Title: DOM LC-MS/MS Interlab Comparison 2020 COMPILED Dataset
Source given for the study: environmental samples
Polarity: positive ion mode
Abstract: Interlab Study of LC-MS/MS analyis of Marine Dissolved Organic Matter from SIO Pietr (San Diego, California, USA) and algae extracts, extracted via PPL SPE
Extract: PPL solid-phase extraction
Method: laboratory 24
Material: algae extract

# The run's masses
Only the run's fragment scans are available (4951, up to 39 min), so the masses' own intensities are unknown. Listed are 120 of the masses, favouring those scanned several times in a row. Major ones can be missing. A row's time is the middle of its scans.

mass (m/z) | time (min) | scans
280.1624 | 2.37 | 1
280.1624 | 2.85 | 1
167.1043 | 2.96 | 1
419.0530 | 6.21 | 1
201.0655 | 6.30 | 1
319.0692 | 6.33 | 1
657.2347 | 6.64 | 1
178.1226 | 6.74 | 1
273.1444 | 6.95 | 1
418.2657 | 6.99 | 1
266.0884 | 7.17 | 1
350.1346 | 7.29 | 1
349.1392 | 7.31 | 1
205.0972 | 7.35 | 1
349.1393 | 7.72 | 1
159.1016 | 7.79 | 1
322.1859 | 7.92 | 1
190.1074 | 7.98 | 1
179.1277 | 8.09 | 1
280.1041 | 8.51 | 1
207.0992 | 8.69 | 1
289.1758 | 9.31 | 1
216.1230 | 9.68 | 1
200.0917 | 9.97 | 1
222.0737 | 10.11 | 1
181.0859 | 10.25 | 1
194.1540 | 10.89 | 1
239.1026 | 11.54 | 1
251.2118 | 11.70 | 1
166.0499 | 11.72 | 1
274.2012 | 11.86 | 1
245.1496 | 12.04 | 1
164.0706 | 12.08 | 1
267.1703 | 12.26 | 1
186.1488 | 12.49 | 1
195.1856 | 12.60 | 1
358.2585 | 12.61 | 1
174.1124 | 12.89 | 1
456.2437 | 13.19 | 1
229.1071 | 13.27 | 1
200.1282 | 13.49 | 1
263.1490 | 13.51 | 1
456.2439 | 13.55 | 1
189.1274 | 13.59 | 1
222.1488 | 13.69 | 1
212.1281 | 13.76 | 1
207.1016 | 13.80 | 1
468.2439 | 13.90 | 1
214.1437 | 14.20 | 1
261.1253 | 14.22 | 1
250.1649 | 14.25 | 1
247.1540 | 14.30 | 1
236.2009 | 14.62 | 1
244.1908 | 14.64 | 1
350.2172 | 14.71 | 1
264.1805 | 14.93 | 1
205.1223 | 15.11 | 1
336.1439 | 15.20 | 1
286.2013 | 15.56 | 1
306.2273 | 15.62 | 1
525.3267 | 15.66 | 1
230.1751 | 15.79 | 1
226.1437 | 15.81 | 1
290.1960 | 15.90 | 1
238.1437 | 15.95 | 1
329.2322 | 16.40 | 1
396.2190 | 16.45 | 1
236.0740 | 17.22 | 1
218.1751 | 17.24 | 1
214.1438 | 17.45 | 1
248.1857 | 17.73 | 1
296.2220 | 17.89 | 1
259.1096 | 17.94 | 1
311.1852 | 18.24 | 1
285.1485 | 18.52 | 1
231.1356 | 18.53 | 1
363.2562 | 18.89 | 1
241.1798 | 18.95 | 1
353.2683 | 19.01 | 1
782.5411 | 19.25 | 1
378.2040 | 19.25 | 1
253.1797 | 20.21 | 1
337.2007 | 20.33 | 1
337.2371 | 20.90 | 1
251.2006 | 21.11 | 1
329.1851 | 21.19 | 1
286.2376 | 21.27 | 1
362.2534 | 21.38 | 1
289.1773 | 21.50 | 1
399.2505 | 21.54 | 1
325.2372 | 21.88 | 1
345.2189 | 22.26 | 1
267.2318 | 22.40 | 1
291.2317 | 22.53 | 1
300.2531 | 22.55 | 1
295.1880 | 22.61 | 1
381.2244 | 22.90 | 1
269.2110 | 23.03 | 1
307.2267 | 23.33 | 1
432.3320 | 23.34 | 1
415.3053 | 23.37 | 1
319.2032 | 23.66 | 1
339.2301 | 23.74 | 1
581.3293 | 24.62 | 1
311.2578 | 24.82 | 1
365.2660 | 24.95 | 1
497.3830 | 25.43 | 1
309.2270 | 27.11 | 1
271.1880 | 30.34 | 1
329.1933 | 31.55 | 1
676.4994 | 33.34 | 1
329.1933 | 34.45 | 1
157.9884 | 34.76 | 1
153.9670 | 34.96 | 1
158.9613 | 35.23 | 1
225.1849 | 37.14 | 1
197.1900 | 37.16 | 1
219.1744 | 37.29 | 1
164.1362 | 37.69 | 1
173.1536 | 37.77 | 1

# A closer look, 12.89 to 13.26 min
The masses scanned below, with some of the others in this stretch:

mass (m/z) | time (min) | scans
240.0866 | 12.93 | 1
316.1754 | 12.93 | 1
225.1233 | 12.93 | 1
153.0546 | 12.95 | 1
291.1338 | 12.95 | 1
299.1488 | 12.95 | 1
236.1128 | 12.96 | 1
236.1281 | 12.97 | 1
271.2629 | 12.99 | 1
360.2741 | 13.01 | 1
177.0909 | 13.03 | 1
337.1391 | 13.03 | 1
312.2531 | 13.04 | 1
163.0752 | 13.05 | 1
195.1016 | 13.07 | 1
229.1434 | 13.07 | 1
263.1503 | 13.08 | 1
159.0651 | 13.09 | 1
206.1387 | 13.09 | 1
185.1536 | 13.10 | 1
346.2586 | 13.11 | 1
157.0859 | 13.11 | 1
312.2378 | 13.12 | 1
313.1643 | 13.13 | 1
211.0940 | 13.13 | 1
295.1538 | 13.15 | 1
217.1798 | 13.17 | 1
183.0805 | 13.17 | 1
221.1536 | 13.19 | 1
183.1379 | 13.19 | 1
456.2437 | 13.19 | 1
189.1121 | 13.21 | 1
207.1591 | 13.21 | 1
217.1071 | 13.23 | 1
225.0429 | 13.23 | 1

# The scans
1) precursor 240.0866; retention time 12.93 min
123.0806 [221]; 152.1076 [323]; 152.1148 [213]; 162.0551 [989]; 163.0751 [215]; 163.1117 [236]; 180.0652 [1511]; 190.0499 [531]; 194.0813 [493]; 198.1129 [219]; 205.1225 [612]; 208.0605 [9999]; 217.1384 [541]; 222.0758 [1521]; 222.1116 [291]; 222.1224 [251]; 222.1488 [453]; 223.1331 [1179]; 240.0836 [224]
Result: C11H14NO5+; most likely C11H13NO5 as [M+H]+. No structure assigned.
Peak formulas, by exact mass: 222.0758 C11H12NO4+ (H2O lost); 208.0605 C10H10NO4+ (CH4O lost); 194.0813 C10H12NO3+ (CH2O2 lost); 190.0499 C10H8NO3+; 180.0652 C9H10NO3+ (C2H4O2 lost); 162.0551 C9H8NO2+ (C2H6O3 lost)

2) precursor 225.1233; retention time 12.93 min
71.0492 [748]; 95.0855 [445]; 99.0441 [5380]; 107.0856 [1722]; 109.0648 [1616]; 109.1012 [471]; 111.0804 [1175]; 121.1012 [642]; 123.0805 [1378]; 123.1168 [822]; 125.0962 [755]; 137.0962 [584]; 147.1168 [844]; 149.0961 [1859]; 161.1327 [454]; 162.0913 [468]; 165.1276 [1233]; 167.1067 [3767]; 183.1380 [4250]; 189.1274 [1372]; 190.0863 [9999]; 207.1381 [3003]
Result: Composition C11H17N2O3+; not identified further. Another ion of the same compound would help confirm this.
Peak formulas, by exact mass: 190.0863 C11H12NO2+ (H2O + NH3 lost); 167.1067 C10H15O2+ (CH2N2O lost); 162.0913 C10H12NO+ (CH5NO2 lost); 149.0961 C10H13O+ (CH4N2O2 lost); 137.0962 C9H13O+ (C2H4N2O2 lost); 125.0962 C8H13O+ (C3H4N2O2 lost); 123.1168 C9H15+ (C2H2N2O3 lost); 123.0805 C8H11O+ (C3H6N2O2 lost); 111.0804 C7H11O+ (C4H6N2O2 lost); 109.1012 C8H13+ (C3H4N2O3 lost); 109.0648 C7H9O+ (C4H8N2O2 lost); 107.0856 C8H11+ (C3H6N2O3 lost); 99.0441 C5H7O2+ (C6H10N2O lost); 95.0855 C7H11+ (C4H6N2O3 lost); 71.0492 C4H7O+ (C7H10N2O2 lost)

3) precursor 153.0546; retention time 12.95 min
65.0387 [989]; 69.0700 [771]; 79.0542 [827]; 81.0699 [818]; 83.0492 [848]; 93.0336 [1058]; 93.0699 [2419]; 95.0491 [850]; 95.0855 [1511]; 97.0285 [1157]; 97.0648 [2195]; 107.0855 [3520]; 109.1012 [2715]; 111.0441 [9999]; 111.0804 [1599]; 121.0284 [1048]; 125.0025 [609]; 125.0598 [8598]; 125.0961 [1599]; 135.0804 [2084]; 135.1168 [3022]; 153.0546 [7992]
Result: C8H9O3+; most likely C8H8O3 as [M+H]+. No structure assigned.
Peak formulas, by exact mass: 153.0546 C8H9O3+ (precursor); 125.0598 C7H9O2+ (CO lost); 121.0284 C7H5O2+ (CH4O lost); 111.0441 C6H7O2+ (C2H2O lost); 97.0648 C6H9O+ (C2O2 lost); 97.0285 C5H5O2+ (C3H4O lost); 95.0491 C6H7O+ (C2H2O2 lost); 93.0336 C6H5O+ (C2H4O2 lost); 83.0492 C5H7O+ (C3H2O2 lost); 81.0699 C6H9+ (C2O3 lost); 79.0542 C6H7+ (C2H2O3 lost); 69.0700 C5H9+ (C3O3 lost); 65.0387 C5H5+ (C3H4O3 lost)

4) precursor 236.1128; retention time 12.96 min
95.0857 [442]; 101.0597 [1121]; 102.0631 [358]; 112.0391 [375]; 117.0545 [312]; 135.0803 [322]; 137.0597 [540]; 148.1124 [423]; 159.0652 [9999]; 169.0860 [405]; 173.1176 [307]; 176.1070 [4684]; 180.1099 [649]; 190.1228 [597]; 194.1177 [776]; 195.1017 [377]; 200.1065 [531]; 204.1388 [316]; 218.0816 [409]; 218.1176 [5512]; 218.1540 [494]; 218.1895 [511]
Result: Ion formula probably C9H18NO6+.
Candidates for C9H14O6 [M+NH4]+, with the chance of each: 0.25 triacetin, CC(=O)OCC(COC(C)=O)OC(C)=O; 0.75 other
Peak formulas, by exact mass: 159.0652 C7H11O4+ (C2H7NO2 lost); 137.0597 C8H9O2+; 101.0597 C5H9O2+ (C4H9NO4 lost); 95.0857 C7H11+ (C2H7NO6 lost)

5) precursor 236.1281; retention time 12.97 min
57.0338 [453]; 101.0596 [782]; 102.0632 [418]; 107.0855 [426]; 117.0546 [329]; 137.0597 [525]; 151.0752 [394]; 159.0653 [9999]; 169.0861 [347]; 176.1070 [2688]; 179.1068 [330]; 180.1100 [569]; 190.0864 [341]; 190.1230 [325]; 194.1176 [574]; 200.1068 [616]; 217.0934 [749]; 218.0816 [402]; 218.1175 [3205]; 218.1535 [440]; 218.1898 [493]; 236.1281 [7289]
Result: Composition C13H18NO3+; not identified further. Another ion of the same compound would help confirm this.

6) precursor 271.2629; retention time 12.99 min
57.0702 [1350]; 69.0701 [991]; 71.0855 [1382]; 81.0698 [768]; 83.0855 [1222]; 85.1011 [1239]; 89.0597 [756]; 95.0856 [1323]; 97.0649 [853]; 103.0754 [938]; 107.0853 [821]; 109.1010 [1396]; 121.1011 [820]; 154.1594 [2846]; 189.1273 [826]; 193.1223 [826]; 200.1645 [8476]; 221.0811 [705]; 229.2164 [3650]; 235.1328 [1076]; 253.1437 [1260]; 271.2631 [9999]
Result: C17H35O2+; most likely C17H34O2 as [M+H]+. No structure assigned.
Peak formulas, by exact mass: 271.2631 C17H35O2+ (precursor); 229.2164 C14H29O2+ (C3H6 lost); 109.1010 C8H13+; 107.0853 C8H11+; 103.0754 C5H11O2+ (C12H24 lost); 97.0649 C6H9O+; 95.0856 C7H11+; 85.1011 C6H13+ (C11H22O2 lost); 83.0855 C6H11+ (C11H24O2 lost); 81.0698 C6H9+; 71.0855 C5H11+; 69.0701 C5H9+; 57.0702 C4H9+

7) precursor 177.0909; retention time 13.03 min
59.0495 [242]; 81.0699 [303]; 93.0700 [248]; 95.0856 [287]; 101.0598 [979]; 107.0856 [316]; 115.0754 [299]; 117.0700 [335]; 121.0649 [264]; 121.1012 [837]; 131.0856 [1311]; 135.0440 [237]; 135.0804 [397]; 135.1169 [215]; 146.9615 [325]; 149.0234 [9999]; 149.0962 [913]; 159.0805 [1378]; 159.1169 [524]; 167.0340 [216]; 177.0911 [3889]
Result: Composition C11H13O2+; not identified further. Much of the strong signal is not assigned to this ion.

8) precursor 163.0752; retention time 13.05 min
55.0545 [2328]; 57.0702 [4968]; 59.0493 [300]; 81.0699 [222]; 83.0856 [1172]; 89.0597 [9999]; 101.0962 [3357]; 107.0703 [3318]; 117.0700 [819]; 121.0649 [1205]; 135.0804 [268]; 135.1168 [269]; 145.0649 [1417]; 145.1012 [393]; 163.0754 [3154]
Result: Composition C10H11O2+; not identified further.

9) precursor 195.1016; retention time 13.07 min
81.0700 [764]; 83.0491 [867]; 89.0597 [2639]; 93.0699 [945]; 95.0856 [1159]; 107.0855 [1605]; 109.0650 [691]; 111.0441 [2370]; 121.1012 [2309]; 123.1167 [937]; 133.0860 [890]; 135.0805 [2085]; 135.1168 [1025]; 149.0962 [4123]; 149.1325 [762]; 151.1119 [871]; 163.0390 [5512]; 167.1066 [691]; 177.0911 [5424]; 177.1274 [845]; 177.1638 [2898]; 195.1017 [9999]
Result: Composition C11H15O3+; not identified further.
Peak formulas, by exact mass: 195.1017 C11H15O3+ (precursor); 177.0911 C11H13O2+ (H2O lost); 167.1066 C10H15O2+ (CO lost); 151.1119 C10H15O+ (CO2 lost); 149.0962 C10H13O+ (CH2O2 lost); 135.0805 C9H11O+ (C2H4O2 lost); 123.1167 C9H15+ (C2O3 lost); 111.0441 C6H7O2+ (C5H8O lost); 109.0650 C7H9O+ (C4H6O2 lost); 107.0855 C8H11+ (C3H4O3 lost); 95.0856 C7H11+ (C4H4O3 lost); 93.0699 C7H9+ (C4H6O3 lost); 83.0491 C5H7O+ (C6H8O2 lost); 81.0700 C6H9+ (C5H6O3 lost)

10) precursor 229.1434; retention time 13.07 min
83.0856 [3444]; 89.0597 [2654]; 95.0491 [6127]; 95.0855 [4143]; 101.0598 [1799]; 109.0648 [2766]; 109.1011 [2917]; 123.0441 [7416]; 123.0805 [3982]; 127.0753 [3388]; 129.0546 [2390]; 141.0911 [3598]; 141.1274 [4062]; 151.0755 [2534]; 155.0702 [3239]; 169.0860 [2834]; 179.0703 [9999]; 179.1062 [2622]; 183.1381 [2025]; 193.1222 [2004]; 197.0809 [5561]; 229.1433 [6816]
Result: C12H21O4+; most likely C12H20O4 as [M+H]+. No structure assigned.
Peak formulas, by exact mass: 229.1433 C12H21O4+ (precursor); 193.1222 C12H17O2+ (2 H2O lost); 183.1381 C11H19O2+ (CH2O2 lost); 179.1062 C11H15O2+; 169.0860 C9H13O3+ (C3H8O lost); 155.0702 C8H11O3+ (C4H10O lost); 151.0755 C9H11O2+; 141.1274 C9H17O+ (C3H4O3 lost); 141.0911 C8H13O2+ (C4H8O2 lost); 129.0546 C6H9O3+ (C6H12O lost); 127.0753 C7H11O2+ (C5H10O2 lost); 123.0805 C8H11O+ (C4H10O3 lost); 123.0441 C7H7O2+; 109.1011 C8H13+ (C4H8O4 lost); 109.0648 C7H9O+ (C5H12O3 lost); 101.0598 C5H9O2+ (C7H12O2 lost); 95.0855 C7H11+ (C5H10O4 lost); 95.0491 C6H7O+ (C6H14O3 lost); 89.0597 C4H9O2+ (C8H12O2 lost); 83.0856 C6H11+ (C6H10O4 lost)

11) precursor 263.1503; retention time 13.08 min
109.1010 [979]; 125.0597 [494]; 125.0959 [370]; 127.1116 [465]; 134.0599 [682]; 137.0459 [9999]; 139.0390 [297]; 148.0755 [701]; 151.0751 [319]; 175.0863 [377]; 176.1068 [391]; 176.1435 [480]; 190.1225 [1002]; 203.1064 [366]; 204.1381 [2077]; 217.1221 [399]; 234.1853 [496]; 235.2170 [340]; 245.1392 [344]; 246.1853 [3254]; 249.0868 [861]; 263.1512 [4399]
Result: Low-mass fragments fit 148.0755 C9H10NO+, 137.0459 C5H5N4O+, 109.1010 C8H13+.

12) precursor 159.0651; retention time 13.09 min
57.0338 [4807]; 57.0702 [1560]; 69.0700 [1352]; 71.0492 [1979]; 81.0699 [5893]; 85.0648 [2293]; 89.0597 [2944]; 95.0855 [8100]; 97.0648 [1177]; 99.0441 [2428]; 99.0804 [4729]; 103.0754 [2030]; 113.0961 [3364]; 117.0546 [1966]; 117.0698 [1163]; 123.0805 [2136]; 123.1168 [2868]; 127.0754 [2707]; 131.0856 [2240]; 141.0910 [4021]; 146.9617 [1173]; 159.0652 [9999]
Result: C7H11O4+; most likely C7H10O4 as [M+H]+. No structure assigned.
Peak formulas, by exact mass: 159.0652 C7H11O4+ (precursor); 117.0546 C5H9O3+ (C2H2O lost); 103.0754 C5H11O2+ (C2O2 lost); 99.0441 C5H7O2+ (C2H4O2 lost); 97.0648 C6H9O+ (CH2O3 lost); 89.0597 C4H9O2+ (C3H2O2 lost); 85.0648 C5H9O+ (C2H2O3 lost); 81.0699 C6H9+ (CH2O4 lost); 71.0492 C4H7O+ (C3H4O3 lost); 69.0700 C5H9+ (C2H2O4 lost); 57.0702 C4H9+ (C3H2O4 lost); 57.0338 C3H5O+ (C4H6O3 lost)

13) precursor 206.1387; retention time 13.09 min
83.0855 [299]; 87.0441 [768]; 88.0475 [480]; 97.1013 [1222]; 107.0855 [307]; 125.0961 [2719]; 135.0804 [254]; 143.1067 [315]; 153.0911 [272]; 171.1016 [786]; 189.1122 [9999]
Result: Likely Azelaic acid, O=C(O)CCCCCCCC(=O)O (C9H16O4, [M+NH4]+). Likely class: Fatty Acyls.
Candidates for C9H16O4 [M+NH4]+, with the chance of each: 0.90 Azelaic acid, O=C(O)CCCCCCCC(=O)O; 0.10 other
Peak formulas, by exact mass: 189.1122 C9H17O4+ (NH3 lost); 171.1016 C9H15O3+ (H2O + NH3 lost); 125.0961 C8H13O+; 97.1013 C7H13+ (C2H7NO4 lost); 87.0441 C4H7O2+ from *CCCC(=O)O

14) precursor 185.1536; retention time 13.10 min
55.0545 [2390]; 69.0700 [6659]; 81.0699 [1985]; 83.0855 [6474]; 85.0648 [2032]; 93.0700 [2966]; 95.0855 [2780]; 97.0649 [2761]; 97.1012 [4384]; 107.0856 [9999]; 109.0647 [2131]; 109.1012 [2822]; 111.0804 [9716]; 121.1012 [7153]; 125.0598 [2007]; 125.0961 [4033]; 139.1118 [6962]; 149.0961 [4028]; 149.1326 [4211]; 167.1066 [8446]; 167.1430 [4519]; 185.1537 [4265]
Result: Tentatively delta-Undecalactone, CCCCCCC1CCCC(=O)O1 or a related isomer (C11H20O2, [M+H]+).
Candidates for C11H20O2 [M+H]+, with the chance of each: 0.19 delta-Undecalactone, CCCCCCC1CCCC(=O)O1; 0.04 CCCCCCC1(C)CCC(=O)O1; 0.77 other
Peak formulas, by exact mass: 185.1537 C11H21O2+ (precursor); 167.1430 C11H19O+ (H2O lost); 149.1326 C11H17+ (2 H2O lost); 139.1118 C9H15O+ (C2H6O lost); 125.0961 C8H13O+ (C3H8O lost); 111.0804 C7H11O+ (C4H10O lost); 109.1012 C8H13+ (C3H8O2 lost); 107.0856 C8H11+; 97.1012 C7H13+ (C4H8O2 lost); 97.0649 C6H9O+ (C5H12O lost); 95.0855 C7H11+ (C4H10O2 lost); 93.0700 C7H9+; 85.0648 C5H9O+ (C6H12O lost); 83.0855 C6H11+ (C5H10O2 lost); 81.0699 C6H9+ (C5H12O2 lost); 69.0700 C5H9+ (C6H12O2 lost); 55.0545 C4H7+ (C7H14O2 lost)

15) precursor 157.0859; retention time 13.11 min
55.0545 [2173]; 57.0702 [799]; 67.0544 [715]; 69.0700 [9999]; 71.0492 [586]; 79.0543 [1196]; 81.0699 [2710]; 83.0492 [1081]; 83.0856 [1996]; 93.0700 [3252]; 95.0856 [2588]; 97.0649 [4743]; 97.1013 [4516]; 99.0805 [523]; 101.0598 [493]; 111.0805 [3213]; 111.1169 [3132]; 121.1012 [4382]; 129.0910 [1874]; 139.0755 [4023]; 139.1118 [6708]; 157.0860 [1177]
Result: C8H13O3+; most likely C8H12O3 as [M+H]+. No structure assigned.
Peak formulas, by exact mass: 157.0860 C8H13O3+ (precursor); 139.0755 C8H11O2+ (H2O lost); 129.0910 C7H13O2+ (CO lost); 111.0805 C7H11O+ (CH2O2 lost); 101.0598 C5H9O2+ (C3H4O lost); 99.0805 C6H11O+ (C2H2O2 lost); 97.0649 C6H9O+ (C2H4O2 lost); 95.0856 C7H11+ (CH2O3 lost); 93.0700 C7H9+ (CH2O2 + H2O lost); 83.0856 C6H11+ (C2H2O3 lost); 83.0492 C5H7O+ (C3H6O2 lost); 81.0699 C6H9+ (C2H4O3 lost); 79.0543 C6H7+ (C2H6O3 lost); 71.0492 C4H7O+ (C4H6O2 lost); 69.0700 C5H9+ (C3H4O3 lost); 67.0544 C5H7+ (C3H6O3 lost); 57.0702 C4H9+ (C4H4O3 lost); 55.0545 C4H7+ (C4H6O3 lost)

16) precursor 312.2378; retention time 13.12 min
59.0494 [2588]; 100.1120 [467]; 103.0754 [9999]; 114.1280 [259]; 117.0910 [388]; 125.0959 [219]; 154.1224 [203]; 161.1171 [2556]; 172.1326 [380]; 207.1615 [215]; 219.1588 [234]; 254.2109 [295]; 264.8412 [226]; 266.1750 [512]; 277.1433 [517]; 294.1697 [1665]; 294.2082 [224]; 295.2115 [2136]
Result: C14H34NO6+; most likely C14H30O6 as [M+NH4]+. No structure assigned.
Peak formulas, by exact mass: 295.2115 C14H31O6+ (NH3 lost); 161.1171 C8H17O3+; 103.0754 C5H11O2+; 59.0494 C3H7O+

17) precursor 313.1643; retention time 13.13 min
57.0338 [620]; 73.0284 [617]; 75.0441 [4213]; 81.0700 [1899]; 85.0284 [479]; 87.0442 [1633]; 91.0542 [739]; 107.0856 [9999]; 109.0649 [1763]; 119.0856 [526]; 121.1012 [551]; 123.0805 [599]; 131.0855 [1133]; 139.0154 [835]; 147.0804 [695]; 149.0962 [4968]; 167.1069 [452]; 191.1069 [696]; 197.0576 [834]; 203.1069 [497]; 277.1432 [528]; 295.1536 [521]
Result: Composition C16H25O6+; not identified further.
Peak formulas, by exact mass: 295.1536 C16H23O5+ (H2O lost); 277.1432 C16H21O4+ (2 H2O lost); 203.1069 C13H15O2+; 191.1069 C12H15O2+ (C4H10O4 lost); 167.1069 C10H15O2+ (C6H10O4 lost); 149.0962 C10H13O+ (C6H12O5 lost); 147.0804 C10H11O+ (C6H14O5 lost); 131.0855 C10H11+ (C6H14O6 lost); 123.0805 C8H11O+ (C8H14O5 lost); 119.0856 C9H11+ (C7H14O6 lost); 109.0649 C7H9O+; 107.0856 C8H11+; 91.0542 C7H7+; 87.0442 C4H7O2+; 85.0284 C4H5O2+; 81.0700 C6H9+; 75.0441 C3H7O2+; 73.0284 C3H5O2+; 57.0338 C3H5O+

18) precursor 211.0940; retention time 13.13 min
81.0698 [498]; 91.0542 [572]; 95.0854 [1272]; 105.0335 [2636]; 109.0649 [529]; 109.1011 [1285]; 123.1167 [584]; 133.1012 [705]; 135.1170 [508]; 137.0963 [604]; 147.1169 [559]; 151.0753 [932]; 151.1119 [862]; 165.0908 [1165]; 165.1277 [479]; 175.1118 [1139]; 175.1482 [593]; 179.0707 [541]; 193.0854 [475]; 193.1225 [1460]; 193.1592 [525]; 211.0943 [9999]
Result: Comes out with scan 13, and the two masses fit one molecule, C9H16O4, as [M+NH4]+ there and [M+Na]+ here. So this ion is probably C9H16NaO4+.
Peak formulas, by exact mass: 211.0943 C9H16NaO4+ (precursor); 151.0753 C9H11O2+; 137.0963 C9H13O+; 109.1011 C8H13+ (CH3NaO4 lost); 109.0649 C7H9O+; 105.0335 C7H5O+; 95.0854 C7H11+ (C2H5NaO4 lost); 91.0542 C7H7+; 81.0698 C6H9+ (C3H7NaO4 lost)

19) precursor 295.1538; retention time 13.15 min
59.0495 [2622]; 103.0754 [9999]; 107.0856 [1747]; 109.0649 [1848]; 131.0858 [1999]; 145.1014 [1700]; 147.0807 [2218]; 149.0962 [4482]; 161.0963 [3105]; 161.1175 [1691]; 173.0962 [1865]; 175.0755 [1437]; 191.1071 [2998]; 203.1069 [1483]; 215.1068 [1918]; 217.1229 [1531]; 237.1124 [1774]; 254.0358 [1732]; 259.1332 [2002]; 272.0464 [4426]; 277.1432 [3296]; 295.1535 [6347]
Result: C16H23O5+; most likely C16H22O5 as [M+H]+. No structure assigned.
Peak formulas, by exact mass: 295.1535 C16H23O5+ (precursor); 277.1432 C16H21O4+ (H2O lost); 259.1332 C16H19O3+ (2 H2O lost); 237.1124 C13H17O4+ (C3H6O lost); 217.1229 C14H17O2+ (C2H6O3 lost); 215.1068 C14H15O2+; 203.1069 C13H15O2+ (C3H8O3 lost); 191.1071 C12H15O2+ (C4H8O3 lost); 175.0755 C11H11O2+ (C5H12O3 lost); 173.0962 C12H13O+ (C4H10O4 lost); 161.1175 C8H17O3+ (C8H6O2 lost); 161.0963 C11H13O+ (C5H10O4 lost); 149.0962 C10H13O+ (C6H10O4 lost); 147.0807 C10H11O+ (C6H12O4 lost); 145.1014 C11H13+ (C5H10O5 lost); 131.0858 C10H11+ (C6H12O5 lost); 109.0649 C7H9O+ (C9H14O4 lost); 107.0856 C8H11+ (C8H12O5 lost); 103.0754 C5H11O2+ (C11H12O3 lost); 59.0495 C3H7O+

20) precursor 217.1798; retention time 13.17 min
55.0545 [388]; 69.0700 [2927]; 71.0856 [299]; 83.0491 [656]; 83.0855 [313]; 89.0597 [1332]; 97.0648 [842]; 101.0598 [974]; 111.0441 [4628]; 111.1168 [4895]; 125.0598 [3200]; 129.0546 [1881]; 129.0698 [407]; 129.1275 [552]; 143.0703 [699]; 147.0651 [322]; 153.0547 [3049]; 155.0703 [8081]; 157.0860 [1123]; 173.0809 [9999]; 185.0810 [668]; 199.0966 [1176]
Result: C12H25O3+; most likely C12H24O3 as [M+H]+. No structure assigned. Much of the strong signal is not assigned to this ion.

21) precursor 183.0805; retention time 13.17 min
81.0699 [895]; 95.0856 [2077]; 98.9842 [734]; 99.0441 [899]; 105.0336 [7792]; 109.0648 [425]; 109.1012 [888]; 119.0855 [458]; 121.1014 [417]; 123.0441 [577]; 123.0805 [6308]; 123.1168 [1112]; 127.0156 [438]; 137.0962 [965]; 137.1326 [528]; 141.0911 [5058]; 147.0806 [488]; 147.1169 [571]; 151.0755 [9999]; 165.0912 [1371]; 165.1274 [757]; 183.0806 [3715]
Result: Ion formula probably C13H11O+.

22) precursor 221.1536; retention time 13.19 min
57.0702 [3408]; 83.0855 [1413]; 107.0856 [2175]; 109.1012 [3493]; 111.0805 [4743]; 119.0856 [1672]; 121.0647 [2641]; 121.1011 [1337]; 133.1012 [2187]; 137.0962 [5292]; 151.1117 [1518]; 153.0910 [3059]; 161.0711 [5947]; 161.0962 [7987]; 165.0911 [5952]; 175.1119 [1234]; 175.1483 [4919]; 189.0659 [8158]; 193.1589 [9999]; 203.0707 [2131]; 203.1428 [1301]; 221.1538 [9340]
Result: C14H21O2+; most likely C14H20O2 as [M+H]+. No structure assigned.
Candidates for C14H20O2 [M+H]+, with the chance of each: 0.16 2,6-Di-tert-butyl-1,4-benzoquinone, CC(C)(C)C1=CC(=O)C=C(C(C)(C)C)C1=O; 0.11 3,5-Di-tert-butyl-o-benzoquinone, CC(C)(C)C1=CC(=O)C(=O)C(C(C)(C)C)=C1; 0.05 CC(C)=CC1OCC2=C1C(=O)CCC2(C)C; 0.04 CC1(C)CCCC2(C)C(=O)C(C=O)=CCC12; 0.04 CC1=CC(=CC(C)C)C(=O)C(C)(O)C12CC2; 0.60 other
Peak formulas, by exact mass: 221.1538 C14H21O2+ (precursor); 203.1428 C14H19O+ (H2O lost); 193.1589 C13H21O+ (CO lost); 175.1483 C13H19+ (CH2O2 lost); 175.1119 C12H15O+ (C2H6O lost); 165.0911 C10H13O2+ (C4H8 lost); 161.0962 C11H13O+ (C3H8O lost); 153.0910 C9H13O2+ (C5H8 lost); 151.1117 C10H15O+ (C4H6O lost); 137.0962 C9H13O+ (C5H8O lost); 133.1012 C10H13+ (C4H8O2 lost); 121.0647 C8H9O+ (C6H12O lost); 119.0856 C9H11+ (C5H10O2 lost); 111.0805 C7H11O+ (C7H10O lost); 109.1012 C8H13+ (C6H8O2 lost); 107.0856 C8H11+ (C6H10O2 lost); 83.0855 C6H11+ (C8H10O2 lost); 57.0702 C4H9+ (C10H12O2 lost)

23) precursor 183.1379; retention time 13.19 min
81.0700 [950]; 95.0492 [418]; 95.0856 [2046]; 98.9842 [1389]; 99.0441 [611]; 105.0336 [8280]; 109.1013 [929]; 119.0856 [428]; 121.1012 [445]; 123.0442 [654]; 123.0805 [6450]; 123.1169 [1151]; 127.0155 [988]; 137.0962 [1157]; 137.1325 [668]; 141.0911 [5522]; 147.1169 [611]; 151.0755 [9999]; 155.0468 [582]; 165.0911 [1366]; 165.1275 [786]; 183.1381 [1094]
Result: C11H19O2+; most likely C11H18O2 as [M+H]+. No structure assigned.

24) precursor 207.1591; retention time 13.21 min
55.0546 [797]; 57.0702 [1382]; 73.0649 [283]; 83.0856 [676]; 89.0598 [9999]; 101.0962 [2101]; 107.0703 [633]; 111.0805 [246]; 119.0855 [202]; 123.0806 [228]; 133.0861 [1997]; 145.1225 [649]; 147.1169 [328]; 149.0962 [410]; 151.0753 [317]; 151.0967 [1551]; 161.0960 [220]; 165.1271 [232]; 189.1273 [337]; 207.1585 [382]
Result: [M+H]+ of C10H22O4: Triethylene glycol monobutyl ether, CCCCOCCOCCOCCO. Likely class: Organooxygen compounds.
Candidates for C10H22O4 [M+H]+, with the chance of each: 0.94 Triethylene glycol monobutyl ether, CCCCOCCOCCOCCO; 0.06 other
Peak formulas, by exact mass: 207.1585 C10H23O4+ (precursor); 151.0967 C6H15O4+ from *OCCOCCOCCO; 145.1225 C8H17O2+ from *CCOCCOCCCC; 133.0861 C6H13O3+ from *CCOCCOCCO; 107.0703 C4H11O3+ from *OCCOCCO; 101.0962 C6H13O+ from *CCOCCCC; 89.0598 C4H9O2+ from *CCOCCO; 83.0856 C6H11+; 57.0702 C4H9+ from *CCCC; 55.0546 C4H7+

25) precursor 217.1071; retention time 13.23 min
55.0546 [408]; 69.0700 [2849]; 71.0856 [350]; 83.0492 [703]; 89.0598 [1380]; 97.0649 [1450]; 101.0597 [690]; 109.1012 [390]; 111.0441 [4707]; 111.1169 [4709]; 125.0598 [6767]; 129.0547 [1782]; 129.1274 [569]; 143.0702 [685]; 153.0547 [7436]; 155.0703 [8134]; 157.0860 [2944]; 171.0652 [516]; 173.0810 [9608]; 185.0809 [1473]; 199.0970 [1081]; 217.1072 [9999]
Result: C10H17O5+; most likely C10H16O5 as [M+H]+. No structure assigned.
Peak formulas, by exact mass: 217.1072 C10H17O5+ (precursor); 199.0970 C10H15O4+ (H2O lost); 185.0809 C9H13O4+ (CH4O lost); 173.0810 C8H13O4+ (C2H4O lost); 171.0652 C8H11O4+ (C2H6O lost); 157.0860 C8H13O3+ (C2H4O2 lost); 155.0703 C8H11O3+ (C2H6O2 lost); 153.0547 C8H9O3+; 143.0702 C7H11O3+ (C3H6O2 lost); 129.1274 C8H17O+ (C2O4 lost); 129.0547 C6H9O3+ (C4H8O2 lost); 125.0598 C7H9O2+ (C3H8O3 lost); 111.1169 C8H15+ (C2H2O5 lost); 111.0441 C6H7O2+ (C4H10O3 lost); 109.1012 C8H13+ (C2H4O5 lost); 101.0597 C5H9O2+ (C5H8O3 lost); 97.0649 C6H9O+ (C4H8O4 lost); 89.0598 C4H9O2+ (C6H8O3 lost); 83.0492 C5H7O+ (C5H10O4 lost); 69.0700 C5H9+ (C5H8O5 lost); 55.0546 C4H7+ (C6H10O5 lost)

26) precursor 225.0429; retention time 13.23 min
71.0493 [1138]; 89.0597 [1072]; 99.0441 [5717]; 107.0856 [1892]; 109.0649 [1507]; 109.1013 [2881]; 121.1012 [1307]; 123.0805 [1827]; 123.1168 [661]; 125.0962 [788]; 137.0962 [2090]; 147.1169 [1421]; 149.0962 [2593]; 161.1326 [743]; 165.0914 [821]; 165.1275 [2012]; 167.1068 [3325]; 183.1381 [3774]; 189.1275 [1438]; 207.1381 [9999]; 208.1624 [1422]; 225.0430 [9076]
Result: Low-mass fragments fit 109.0649 C7H9O+, 99.0441 C5H7O2+, 89.0597 C4H9O2+, 71.0493 C4H7O+.

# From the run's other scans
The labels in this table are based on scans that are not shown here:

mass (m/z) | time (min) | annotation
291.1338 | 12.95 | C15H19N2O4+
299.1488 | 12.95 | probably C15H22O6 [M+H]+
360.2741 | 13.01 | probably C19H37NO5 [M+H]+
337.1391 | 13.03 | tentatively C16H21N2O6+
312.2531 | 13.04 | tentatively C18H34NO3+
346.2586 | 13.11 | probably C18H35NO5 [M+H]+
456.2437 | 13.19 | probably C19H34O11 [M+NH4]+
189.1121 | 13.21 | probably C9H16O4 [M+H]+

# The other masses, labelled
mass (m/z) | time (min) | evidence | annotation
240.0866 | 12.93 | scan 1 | probably C11H13NO5 [M+H]+
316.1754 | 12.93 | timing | probably [M+NH4]+ of the molecule that gives 299.1488 (C15H22O6)
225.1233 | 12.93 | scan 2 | probably C11H17N2O3+
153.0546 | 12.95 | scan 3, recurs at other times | probably C8H8O3 [M+H]+ (perhaps background, or a peak's tail)
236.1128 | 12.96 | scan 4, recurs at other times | tentatively C9H18NO6+ (perhaps background, or a peak's tail)
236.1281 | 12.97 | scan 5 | probably C13H18NO3+
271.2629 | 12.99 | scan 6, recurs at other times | probably C17H34O2 [M+H]+ (perhaps background, or a peak's tail)
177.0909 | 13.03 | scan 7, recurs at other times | probably C11H13O2+ (the spectrum may be mixed) (perhaps background, or a peak's tail)
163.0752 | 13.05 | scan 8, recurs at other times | probably C10H11O2+ (perhaps background, or a peak's tail)
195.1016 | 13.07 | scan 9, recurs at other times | C11H15O3+ (perhaps background, or a peak's tail)
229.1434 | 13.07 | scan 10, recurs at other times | probably C12H20O4 [M+H]+ (perhaps background, or a peak's tail)
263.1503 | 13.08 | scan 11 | unlabelled
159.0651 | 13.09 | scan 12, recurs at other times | probably C7H10O4 [M+H]+ (perhaps background, or a peak's tail)
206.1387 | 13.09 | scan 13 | likely Azelaic acid, C9H16O4 [M+NH4]+
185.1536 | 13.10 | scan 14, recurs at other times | tentatively delta-Undecalactone or an isomer, C11H20O2 [M+H]+ (perhaps background, or a peak's tail)
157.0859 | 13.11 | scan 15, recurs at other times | probably C8H12O3 [M+H]+ (perhaps background, or a peak's tail)
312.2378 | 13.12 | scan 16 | probably C14H30O6 [M+NH4]+
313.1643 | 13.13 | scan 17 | C16H25O6+
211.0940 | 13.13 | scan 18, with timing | probably [M+Na]+ of the molecule that gives 206.1387 (likely Azelaic acid)
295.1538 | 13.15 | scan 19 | probably C16H22O5 [M+H]+
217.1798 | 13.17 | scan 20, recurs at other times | probably C12H24O3 [M+H]+ (the spectrum may be mixed) (perhaps background, or a peak's tail)
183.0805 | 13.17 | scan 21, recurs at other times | tentatively C13H11O+ (perhaps background, or a peak's tail)
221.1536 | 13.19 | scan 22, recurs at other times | probably C14H20O2 [M+H]+ (perhaps background, or a peak's tail)
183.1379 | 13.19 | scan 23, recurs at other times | probably C11H18O2 [M+H]+ (perhaps background, or a peak's tail)
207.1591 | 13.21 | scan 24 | Triethylene glycol monobutyl ether, C10H22O4 [M+H]+, usually a lab contaminant
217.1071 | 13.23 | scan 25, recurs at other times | probably C10H16O5 [M+H]+ (perhaps background, or a peak's tail)
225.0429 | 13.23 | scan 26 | unlabelled

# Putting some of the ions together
- At 12.95 min, 2 masses probably come from one molecule, C15H22O6: 299.1488 [M+H]+ and 316.1754 [M+NH4]+.
- At 13.09 min, 2 masses probably come from one molecule, likely Azelaic acid (C9H16O4): 206.1387 [M+NH4]+ and 211.0940 [M+Na]+.